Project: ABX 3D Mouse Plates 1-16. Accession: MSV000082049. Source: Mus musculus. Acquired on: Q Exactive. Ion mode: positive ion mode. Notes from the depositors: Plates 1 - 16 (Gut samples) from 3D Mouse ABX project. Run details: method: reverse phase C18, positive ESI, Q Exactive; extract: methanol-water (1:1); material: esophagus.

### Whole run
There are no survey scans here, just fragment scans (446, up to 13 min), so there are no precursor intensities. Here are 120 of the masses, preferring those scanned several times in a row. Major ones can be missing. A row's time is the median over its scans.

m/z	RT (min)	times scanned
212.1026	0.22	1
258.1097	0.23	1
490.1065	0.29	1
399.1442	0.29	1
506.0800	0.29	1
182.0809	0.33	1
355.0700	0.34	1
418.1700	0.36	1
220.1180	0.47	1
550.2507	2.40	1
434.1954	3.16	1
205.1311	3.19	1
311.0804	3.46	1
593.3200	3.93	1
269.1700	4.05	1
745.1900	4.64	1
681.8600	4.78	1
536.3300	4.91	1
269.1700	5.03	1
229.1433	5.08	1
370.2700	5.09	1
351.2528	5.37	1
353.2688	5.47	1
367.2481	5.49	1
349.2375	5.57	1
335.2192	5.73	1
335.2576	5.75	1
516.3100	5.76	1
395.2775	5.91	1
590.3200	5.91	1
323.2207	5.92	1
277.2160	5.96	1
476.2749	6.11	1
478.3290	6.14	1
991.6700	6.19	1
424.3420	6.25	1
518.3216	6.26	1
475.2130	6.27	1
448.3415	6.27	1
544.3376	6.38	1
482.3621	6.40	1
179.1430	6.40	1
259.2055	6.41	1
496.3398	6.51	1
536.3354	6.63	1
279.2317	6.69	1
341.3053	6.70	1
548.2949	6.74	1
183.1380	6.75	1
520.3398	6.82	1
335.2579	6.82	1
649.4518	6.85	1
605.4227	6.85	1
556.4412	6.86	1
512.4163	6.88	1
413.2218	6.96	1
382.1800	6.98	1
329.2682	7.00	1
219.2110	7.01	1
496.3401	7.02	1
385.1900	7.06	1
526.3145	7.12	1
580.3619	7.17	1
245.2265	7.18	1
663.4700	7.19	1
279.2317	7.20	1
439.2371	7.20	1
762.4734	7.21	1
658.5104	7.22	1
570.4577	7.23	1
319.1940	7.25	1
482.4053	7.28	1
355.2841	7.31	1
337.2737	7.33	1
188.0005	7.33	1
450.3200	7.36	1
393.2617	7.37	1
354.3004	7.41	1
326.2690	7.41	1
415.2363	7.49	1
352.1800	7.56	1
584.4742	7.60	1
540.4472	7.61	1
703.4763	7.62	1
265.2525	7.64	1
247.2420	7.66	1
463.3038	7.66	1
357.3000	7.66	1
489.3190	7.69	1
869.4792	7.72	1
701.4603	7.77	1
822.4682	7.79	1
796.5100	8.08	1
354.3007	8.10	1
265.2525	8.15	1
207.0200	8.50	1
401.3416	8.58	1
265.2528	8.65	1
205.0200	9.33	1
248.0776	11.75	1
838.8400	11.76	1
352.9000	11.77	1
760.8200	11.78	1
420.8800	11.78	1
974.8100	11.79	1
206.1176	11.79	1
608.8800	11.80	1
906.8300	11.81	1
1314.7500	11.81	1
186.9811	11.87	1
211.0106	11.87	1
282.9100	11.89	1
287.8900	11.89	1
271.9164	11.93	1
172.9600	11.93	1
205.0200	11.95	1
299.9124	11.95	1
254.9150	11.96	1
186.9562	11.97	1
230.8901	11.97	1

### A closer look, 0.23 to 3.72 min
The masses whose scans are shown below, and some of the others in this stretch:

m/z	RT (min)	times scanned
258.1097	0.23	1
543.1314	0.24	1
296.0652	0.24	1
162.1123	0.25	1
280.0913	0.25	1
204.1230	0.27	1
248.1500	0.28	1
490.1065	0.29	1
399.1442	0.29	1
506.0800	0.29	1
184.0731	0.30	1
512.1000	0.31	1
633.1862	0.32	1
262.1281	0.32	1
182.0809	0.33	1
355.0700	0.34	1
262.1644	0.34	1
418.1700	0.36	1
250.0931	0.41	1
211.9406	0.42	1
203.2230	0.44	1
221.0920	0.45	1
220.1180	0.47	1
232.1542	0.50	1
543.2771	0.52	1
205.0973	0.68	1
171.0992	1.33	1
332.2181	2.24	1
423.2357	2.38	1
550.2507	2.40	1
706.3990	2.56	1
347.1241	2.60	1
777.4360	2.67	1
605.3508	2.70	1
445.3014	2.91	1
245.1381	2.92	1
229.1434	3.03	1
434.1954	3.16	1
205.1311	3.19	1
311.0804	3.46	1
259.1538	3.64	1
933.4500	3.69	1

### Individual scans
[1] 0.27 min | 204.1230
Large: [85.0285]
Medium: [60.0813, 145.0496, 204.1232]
Ion formula C9H18NO4+; adduct and structure open. Confidence 1.00. Likely class: Carboxylic acids and derivatives.
Peak formulas, by exact mass: 204.1232 precursor | 145.0496 C6H9O4+ (loss of C3H9N) | 85.0285 C4H5O2+ (loss of C5H13NO2) | 60.0813 C3H10N+ (loss of C6H8O4)

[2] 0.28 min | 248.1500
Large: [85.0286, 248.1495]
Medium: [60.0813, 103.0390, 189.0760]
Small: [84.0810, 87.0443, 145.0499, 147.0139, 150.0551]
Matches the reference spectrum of CAR 4:0;O: C11H21NO5, ion [M+H]+.
Peak formulas, by exact mass: 248.1495 precursor | 189.0760 C8H13O5+ (loss of C3H9N) | 103.0390 C4H7O3+ (loss of C7H15NO2) | 85.0286 C4H5O2+ (loss of C7H17NO3) | 60.0813 C3H10N+ (loss of C8H12O5)

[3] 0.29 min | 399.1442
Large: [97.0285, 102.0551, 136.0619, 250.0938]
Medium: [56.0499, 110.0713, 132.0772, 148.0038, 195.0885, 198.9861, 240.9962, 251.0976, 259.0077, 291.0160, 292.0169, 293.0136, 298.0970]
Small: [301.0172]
[M+H]+ of C15H22N6O5S. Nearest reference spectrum S-adenosyl-L-methionine, C[S+](CCC(N)C(=O)[O-])CC1OC(n2cnc3c(N)ncnc32)C(O)C1O; the fit is partial, so an isomer is as likely.
Peak formulas, by exact mass: 298.0970 C11H16N5O3S+ (loss of C4H7NO2) | 250.0938 C10H12N5O3+ (loss of C5H11NO2S) | 136.0619 C5H6N5+ | 102.0551 C4H8NO2+ | 97.0285 C5H5O2+ | 56.0499 C3H6N+

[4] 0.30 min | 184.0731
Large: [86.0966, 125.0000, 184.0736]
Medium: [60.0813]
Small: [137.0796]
Ion formula C5H15NO4P+; adduct and structure open. Confidence 1.00.
Peak formulas, by exact mass: 184.0736 precursor | 125.0000 C2H6O4P+ (loss of C3H9N) | 86.0966 C5H12N+ (loss of H3PO4) | 60.0813 C3H10N+ (loss of C2H5O4P)

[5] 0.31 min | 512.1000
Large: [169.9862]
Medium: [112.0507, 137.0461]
Fragments with one fitting formula: 137.0461 C5H5N4O+, 112.0507 C4H6N3O+.

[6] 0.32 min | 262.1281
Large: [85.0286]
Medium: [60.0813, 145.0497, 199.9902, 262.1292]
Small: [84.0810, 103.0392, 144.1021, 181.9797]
[M+H]+ of CAR 4:1;O2, C11H19NO6 (rule-based lipid annotation).
Peak formulas, by exact mass: 262.1292 precursor | 145.0497 C6H9O4+ (loss of C5H11NO2) | 144.1021 C7H14NO2+ (loss of C4H6O4) | 103.0392 C4H7O3+ (loss of C7H13NO3) | 85.0286 C4H5O2+ (loss of C7H15NO4) | 84.0810 C5H10N+ (loss of C6H10O6) | 60.0813 C3H10N+

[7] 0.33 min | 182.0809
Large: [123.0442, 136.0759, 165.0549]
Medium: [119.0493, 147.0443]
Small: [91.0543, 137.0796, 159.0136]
Level 2: Tyrosine | C9H11NO3 | [M+H]+ | NC(Cc1ccc(O)cc1)C(=O)O.
Peak formulas, by exact mass: 165.0549 C9H9O3+ (loss of NH3) | 147.0443 C9H7O2+ (loss of H2O + NH3) | 136.0759 C8H10NO+ (loss of CH2O2) | 123.0442 C7H7O2+ (loss of C2H5NO) | 119.0493 C8H7O+ (loss of CH5NO2) | 91.0543 C7H7+ (loss of C2H5NO3)

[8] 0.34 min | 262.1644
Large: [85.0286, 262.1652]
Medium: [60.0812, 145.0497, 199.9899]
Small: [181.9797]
Fragments are those of a acylcarnitine. Mass fits CAR 5:0;O, C12H23NO5, as [M+H]+.
Peak formulas, by exact mass: 262.1652 precursor | 145.0497 C6H9O4+ (loss of C6H15NO) | 85.0286 C4H5O2+ (loss of C8H19NO3) | 60.0812 C3H10N+

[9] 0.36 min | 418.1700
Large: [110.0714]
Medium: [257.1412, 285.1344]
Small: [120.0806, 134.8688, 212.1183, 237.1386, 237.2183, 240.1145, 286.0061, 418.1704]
Likely NC(Cc1cnc[nH]1)C(=O)NC(Cc1ccccc1)C(=O)NC(CC(=O)O)C(=O)O or a close isomer (C19H23N5O6, [M+H]+). Confidence 0.73.
Peak formulas, by exact mass: 418.1704 precursor | 240.1145 C14H14N3O+ (loss of C5H10N2O5) | 237.1386 C16H17N2+ (loss of C3H7N3O6) | 212.1183 C13H14N3+ | 120.0806 C8H10N+ | 110.0714 C5H8N3+

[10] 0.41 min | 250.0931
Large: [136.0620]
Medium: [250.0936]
Ion formula C10H12N5O3+; adduct and structure open. Confidence 1.00.
Peak formulas, by exact mass: 250.0936 precursor | 136.0620 C5H6N5+ (loss of C5H6O3)

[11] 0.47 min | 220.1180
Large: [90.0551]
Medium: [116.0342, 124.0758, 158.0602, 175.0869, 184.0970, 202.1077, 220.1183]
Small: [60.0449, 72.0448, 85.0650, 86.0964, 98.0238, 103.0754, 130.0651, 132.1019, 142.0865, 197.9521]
Level 2: pantothenic acid | C9H17NO5 | [M+H]+ | O=C(NCCC(=O)O)C(O)C(C)(C)CO.
Peak formulas, by exact mass: 220.1183 precursor | 202.1077 C9H16NO4+ (loss of H2O) | 184.0970 C9H14NO3+ (loss of 2 H2O) | 142.0865 C7H12NO2+ (loss of C2H6O3) | 124.0758 C7H10NO+ | 116.0342 C4H6NO3+ (loss of C5H12O2) | 103.0754 C5H11O2+ (loss of C4H7NO3) | 98.0238 C4H4NO2+ | 90.0551 C3H8NO2+ (loss of C6H10O3) | 86.0964 C5H12N+ (loss of C4H6O5) | 85.0650 C5H9O+ (loss of C4H9NO4) | 72.0448 C3H6NO+ (loss of C6H12O4)

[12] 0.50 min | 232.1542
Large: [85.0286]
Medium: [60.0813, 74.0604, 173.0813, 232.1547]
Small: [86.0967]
Level 3: CAR 4:0 | C11H21NO4 | [M+H]+.
Peak formulas, by exact mass: 232.1547 precursor | 173.0813 C8H13O4+ (loss of C3H9N) | 86.0967 C5H12N+ (loss of C6H10O4) | 85.0286 C4H5O2+ (loss of C7H17NO2) | 74.0604 C3H8NO+ (loss of C8H14O3) | 60.0813 C3H10N+ (loss of C8H12O4)

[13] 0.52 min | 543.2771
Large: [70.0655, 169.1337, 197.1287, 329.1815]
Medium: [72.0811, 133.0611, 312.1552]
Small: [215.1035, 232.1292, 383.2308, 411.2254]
Ion C23H39N6O9+, likely [M+H]+ of C23H38N6O9; structure open. Confidence 1.00.
Structure candidates for C23H38N6O9 [M+H]+, most likely first: CC(C)C(N)C(=O)NC(CC(=O)O)C(=O)N1CCCC1C(=O)NC(C(=O)NC(CC(N)=O)C(=O)O)C(C)C (in silico) (0.20) | other (0.80)
Peak formulas, by exact mass: 411.2254 C19H31N4O6+ (loss of C4H8N2O3) | 312.1552 C14H22N3O5+ | 232.1292 C9H18N3O4+ | 197.1287 C10H17N2O2+ | 169.1337 C9H17N2O+ | 133.0611 C4H9N2O3+ | 72.0811 C4H10N+ | 70.0655 C4H8N+

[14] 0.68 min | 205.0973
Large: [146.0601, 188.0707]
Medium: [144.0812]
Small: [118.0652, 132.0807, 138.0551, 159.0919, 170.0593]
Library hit: Tryptophan; C11H12N2O2; [M+H]+; NC(Cc1c[nH]c2ccccc12)C(=O)O. Alternative with the same formula: O=C(O)CNCc1c[nH]c2ccccc12.
Peak formulas, by exact mass: 188.0707 C11H10NO2+ (loss of NH3) | 159.0919 C10H11N2+ (loss of CH2O2) | 146.0601 C9H8NO+ (loss of C2H5NO) | 144.0812 C10H10N+ (loss of CH3NO2) | 132.0807 C9H10N+ (loss of C2H3NO2) | 118.0652 C8H8N+ (loss of C3H5NO2)

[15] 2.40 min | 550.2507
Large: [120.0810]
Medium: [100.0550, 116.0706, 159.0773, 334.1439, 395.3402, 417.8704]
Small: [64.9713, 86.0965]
Ion C25H36N5O9+, likely [M+H]+ of C25H35N5O9; structure open. This scan alone may not settle the call. Confidence 0.91.
Peak formulas, by exact mass: 159.0773 C6H11N2O3+ | 120.0810 C8H10N+ | 116.0706 C5H10NO2+ | 86.0965 C5H12N+

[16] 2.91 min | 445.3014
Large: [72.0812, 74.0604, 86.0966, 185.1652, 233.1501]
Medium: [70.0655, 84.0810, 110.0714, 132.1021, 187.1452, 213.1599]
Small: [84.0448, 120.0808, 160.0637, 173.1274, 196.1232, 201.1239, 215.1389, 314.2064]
Ion C21H41N4O6+, likely [M+H]+ of C21H40N4O6; structure open. Confidence 0.98.
Peak formulas, by exact mass: 314.2064 C15H28N3O4+ (loss of C6H13NO2) | 233.1501 C10H21N2O4+ | 215.1389 C10H19N2O3+ | 213.1599 C11H21N2O2+ | 201.1239 C9H17N2O3+ | 187.1452 C9H19N2O2+ | 185.1652 C10H21N2O+ | 132.1021 C6H14NO2+ | 120.0808 C8H10N+ | 110.0714 C5H8N3+ | 86.0966 C5H12N+ | 84.0810 C5H10N+ | 84.0448 C4H6NO+ | 74.0604 C3H8NO+ | 72.0812 C4H10N+ | 70.0655 C4H8N+

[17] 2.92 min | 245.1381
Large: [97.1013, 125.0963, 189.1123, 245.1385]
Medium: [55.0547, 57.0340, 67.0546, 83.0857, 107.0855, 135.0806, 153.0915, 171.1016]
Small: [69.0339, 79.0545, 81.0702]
Ion formula C12H21O5+; adduct and structure open. Confidence 1.00.
Peak formulas, by exact mass: 245.1385 precursor | 189.1123 C9H17O4+ (loss of C3H4O) | 171.1016 C9H15O3+ (loss of C3H6O2) | 153.0915 C9H13O2+ (loss of C3H8O3) | 135.0806 C9H11O+ | 125.0963 C8H13O+ (loss of C4H8O4) | 107.0855 C8H11+ (loss of C4H10O5) | 97.1013 C7H13+ (loss of C5H8O5) | 83.0857 C6H11+ (loss of C6H10O5) | 81.0702 C6H9+ (loss of C6H12O5) | 79.0545 C6H7+ (loss of C6H14O5) | 69.0339 C4H5O+ (loss of C8H16O4) | 67.0546 C5H7+ (loss of C7H14O5) | 57.0340 C3H5O+ (loss of C9H16O4) | 55.0547 C4H7+ (loss of C8H14O5)

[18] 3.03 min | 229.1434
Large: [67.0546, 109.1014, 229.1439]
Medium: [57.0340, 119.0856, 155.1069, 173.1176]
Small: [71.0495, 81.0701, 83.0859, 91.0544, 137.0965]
Ion C12H21O4+, likely [M+H]+ of C12H20O4; structure open. Confidence 0.96.
Peak formulas, by exact mass: 229.1439 precursor | 173.1176 C9H17O3+ (loss of C3H4O) | 155.1069 C9H15O2+ (loss of C3H6O2) | 137.0965 C9H13O+ (loss of C3H8O3) | 119.0856 C9H11+ | 109.1014 C8H13+ (loss of C4H8O4) | 91.0544 C7H7+ | 83.0859 C6H11+ (loss of C6H10O4) | 81.0701 C6H9+ (loss of C6H12O4) | 71.0495 C4H7O+ (loss of C8H14O3) | 67.0546 C5H7+ (loss of C7H14O4) | 57.0340 C3H5O+ (loss of C9H16O3)

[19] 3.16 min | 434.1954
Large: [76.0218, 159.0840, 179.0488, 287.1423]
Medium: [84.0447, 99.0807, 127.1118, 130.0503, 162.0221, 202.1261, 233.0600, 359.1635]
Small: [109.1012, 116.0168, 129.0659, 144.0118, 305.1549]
Ion C18H32N3O7S+, likely [M+H]+ of C18H31N3O7S; structure open. Confidence 0.99.
Structure candidates for C18H31N3O7S [M+H]+, most likely first: CCCCCC(=O)CCSCC(NC(=O)CCC(N)C(=O)O)C(=O)NCC(=O)O (in silico) (0.21) | other (0.79)
Peak formulas, by exact mass: 359.1635 C16H27N2O5S+ (loss of C2H5NO2) | 305.1549 C13H25N2O4S+ (loss of C5H7NO3) | 287.1423 C13H23N2O3S+ (loss of C5H9NO4) | 202.1261 C10H20NOS+ | 162.0221 C5H8NO3S+ | 159.0840 C8H15OS+ | 144.0118 C5H6NO2S+ | 130.0503 C5H8NO3+ | 129.0659 C5H9N2O2+ | 127.1118 C8H15O+ | 116.0168 C4H6NOS+ | 109.1012 C8H13+ | 99.0807 C6H11O+ | 84.0447 C4H6NO+ | 76.0218 C2H6NS+

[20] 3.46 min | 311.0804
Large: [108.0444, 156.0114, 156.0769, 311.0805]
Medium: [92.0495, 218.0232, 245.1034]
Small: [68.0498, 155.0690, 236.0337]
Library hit: Sulfadimethoxine; C12H14N4O4S; [M+H]+; COc1cc(NS(=O)(=O)c2ccc(N)cc2)nc(OC)n1. The spectrum does not separate it from Sulfadoxine (COc1ncnc(NS(=O)(=O)c2ccc(N)cc2)c1OC).
Peak formulas, by exact mass: 311.0805 precursor | 245.1034 C12H13N4O2+ (loss of H2O2S) | 218.0232 C6H8N3O4S+ (loss of C6H7N) | 156.0769 C6H10N3O2+ (loss of C6H5NO2S) | 156.0114 C6H6NO2S+ (loss of C6H9N3O2) | 108.0444 C6H6NO+ | 92.0495 C6H6N+

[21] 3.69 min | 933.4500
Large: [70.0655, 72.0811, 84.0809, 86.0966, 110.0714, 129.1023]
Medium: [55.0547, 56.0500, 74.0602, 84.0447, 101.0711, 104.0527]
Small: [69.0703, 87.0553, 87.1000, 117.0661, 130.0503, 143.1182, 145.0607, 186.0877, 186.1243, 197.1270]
Fragments with one fitting formula: 143.1182 C7H15N2O+, 110.0714 C5H8N3+, 101.0711 C4H9N2O+, 86.0966 C5H12N+, 84.0809 C5H10N+, 84.0447 C4H6NO+, 74.0602 C3H8NO+, 72.0811 C4H10N+, 70.0655 C4H8N+, 69.0703 C5H9+, 56.0500 C3H6N+, 55.0547 C4H7+. Possible markers: 110.0714 (histidine immonium), 86.0966 (leucine or isoleucine immonium), 84.0809 (lysine or pipecolate immonium).

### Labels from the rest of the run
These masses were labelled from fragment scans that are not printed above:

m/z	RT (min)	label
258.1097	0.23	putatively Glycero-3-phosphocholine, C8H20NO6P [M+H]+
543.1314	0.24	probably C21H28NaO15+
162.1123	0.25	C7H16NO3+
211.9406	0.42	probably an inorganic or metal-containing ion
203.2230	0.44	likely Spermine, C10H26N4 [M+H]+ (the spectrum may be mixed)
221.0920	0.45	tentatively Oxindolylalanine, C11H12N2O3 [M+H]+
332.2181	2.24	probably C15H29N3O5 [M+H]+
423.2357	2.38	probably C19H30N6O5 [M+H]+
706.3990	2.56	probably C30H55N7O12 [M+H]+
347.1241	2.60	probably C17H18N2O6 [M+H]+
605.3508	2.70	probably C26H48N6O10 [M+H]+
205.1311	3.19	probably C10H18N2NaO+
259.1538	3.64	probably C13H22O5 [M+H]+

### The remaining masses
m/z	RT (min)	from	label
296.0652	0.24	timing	probably [M+K]+ of the molecule that gives 258.1097 (putatively Glycero-3-phosphocholine)
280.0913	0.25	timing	probably [M+Na]+ of the molecule that gives 258.1097 (putatively Glycero-3-phosphocholine)
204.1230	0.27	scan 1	C9H18NO4+
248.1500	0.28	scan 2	putatively CAR 4:0;O, C11H21NO5 [M+H]+
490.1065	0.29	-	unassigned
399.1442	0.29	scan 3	tentatively S-adenosyl-L-methionine or an isomer, C15H22N6O5S [M+H]+
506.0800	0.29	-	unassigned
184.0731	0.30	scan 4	C5H15NO4P+
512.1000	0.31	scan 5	unassigned
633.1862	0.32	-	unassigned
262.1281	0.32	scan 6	CAR 4:1;O2, C11H19NO6 [M+H]+
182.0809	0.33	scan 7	putatively Tyrosine, C9H11NO3 [M+H]+
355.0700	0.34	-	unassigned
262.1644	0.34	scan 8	CAR 5:0;O, C12H23NO5 [M+H]+
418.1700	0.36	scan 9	likely NC(Cc1cnc[nH]1)C(=O)NC(Cc1ccccc1)C(=O)NC(CC(=O)O)C(=O)O or an isomer, C19H23N5O6 [M+H]+
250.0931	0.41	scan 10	C10H12N5O3+
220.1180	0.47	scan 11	putatively pantothenic acid, C9H17NO5 [M+H]+
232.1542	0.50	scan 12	CAR 4:0, C11H21NO4 [M+H]+
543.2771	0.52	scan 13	probably C23H38N6O9 [M+H]+
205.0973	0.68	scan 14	putatively Tryptophan or an isomer, C11H12N2O2 [M+H]+
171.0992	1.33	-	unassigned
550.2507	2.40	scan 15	probably C25H35N5O9 [M+H]+
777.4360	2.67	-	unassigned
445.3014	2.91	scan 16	probably C21H40N4O6 [M+H]+
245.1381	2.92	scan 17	C12H21O5+
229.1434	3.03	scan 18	probably C12H20O4 [M+H]+
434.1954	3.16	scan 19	probably C18H31N3O7S [M+H]+
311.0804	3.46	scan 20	putatively Sulfadimethoxine or an isomer, C12H14N4O4S [M+H]+, often an added standard
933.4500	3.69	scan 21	unassigned

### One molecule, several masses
- At 0.23 min, 3 masses probably come from one molecule, putatively Glycero-3-phosphocholine (C8H20NO6P): 258.1097 [M+H]+, 280.0913 [M+Na]+ and 296.0652 [M+K]+.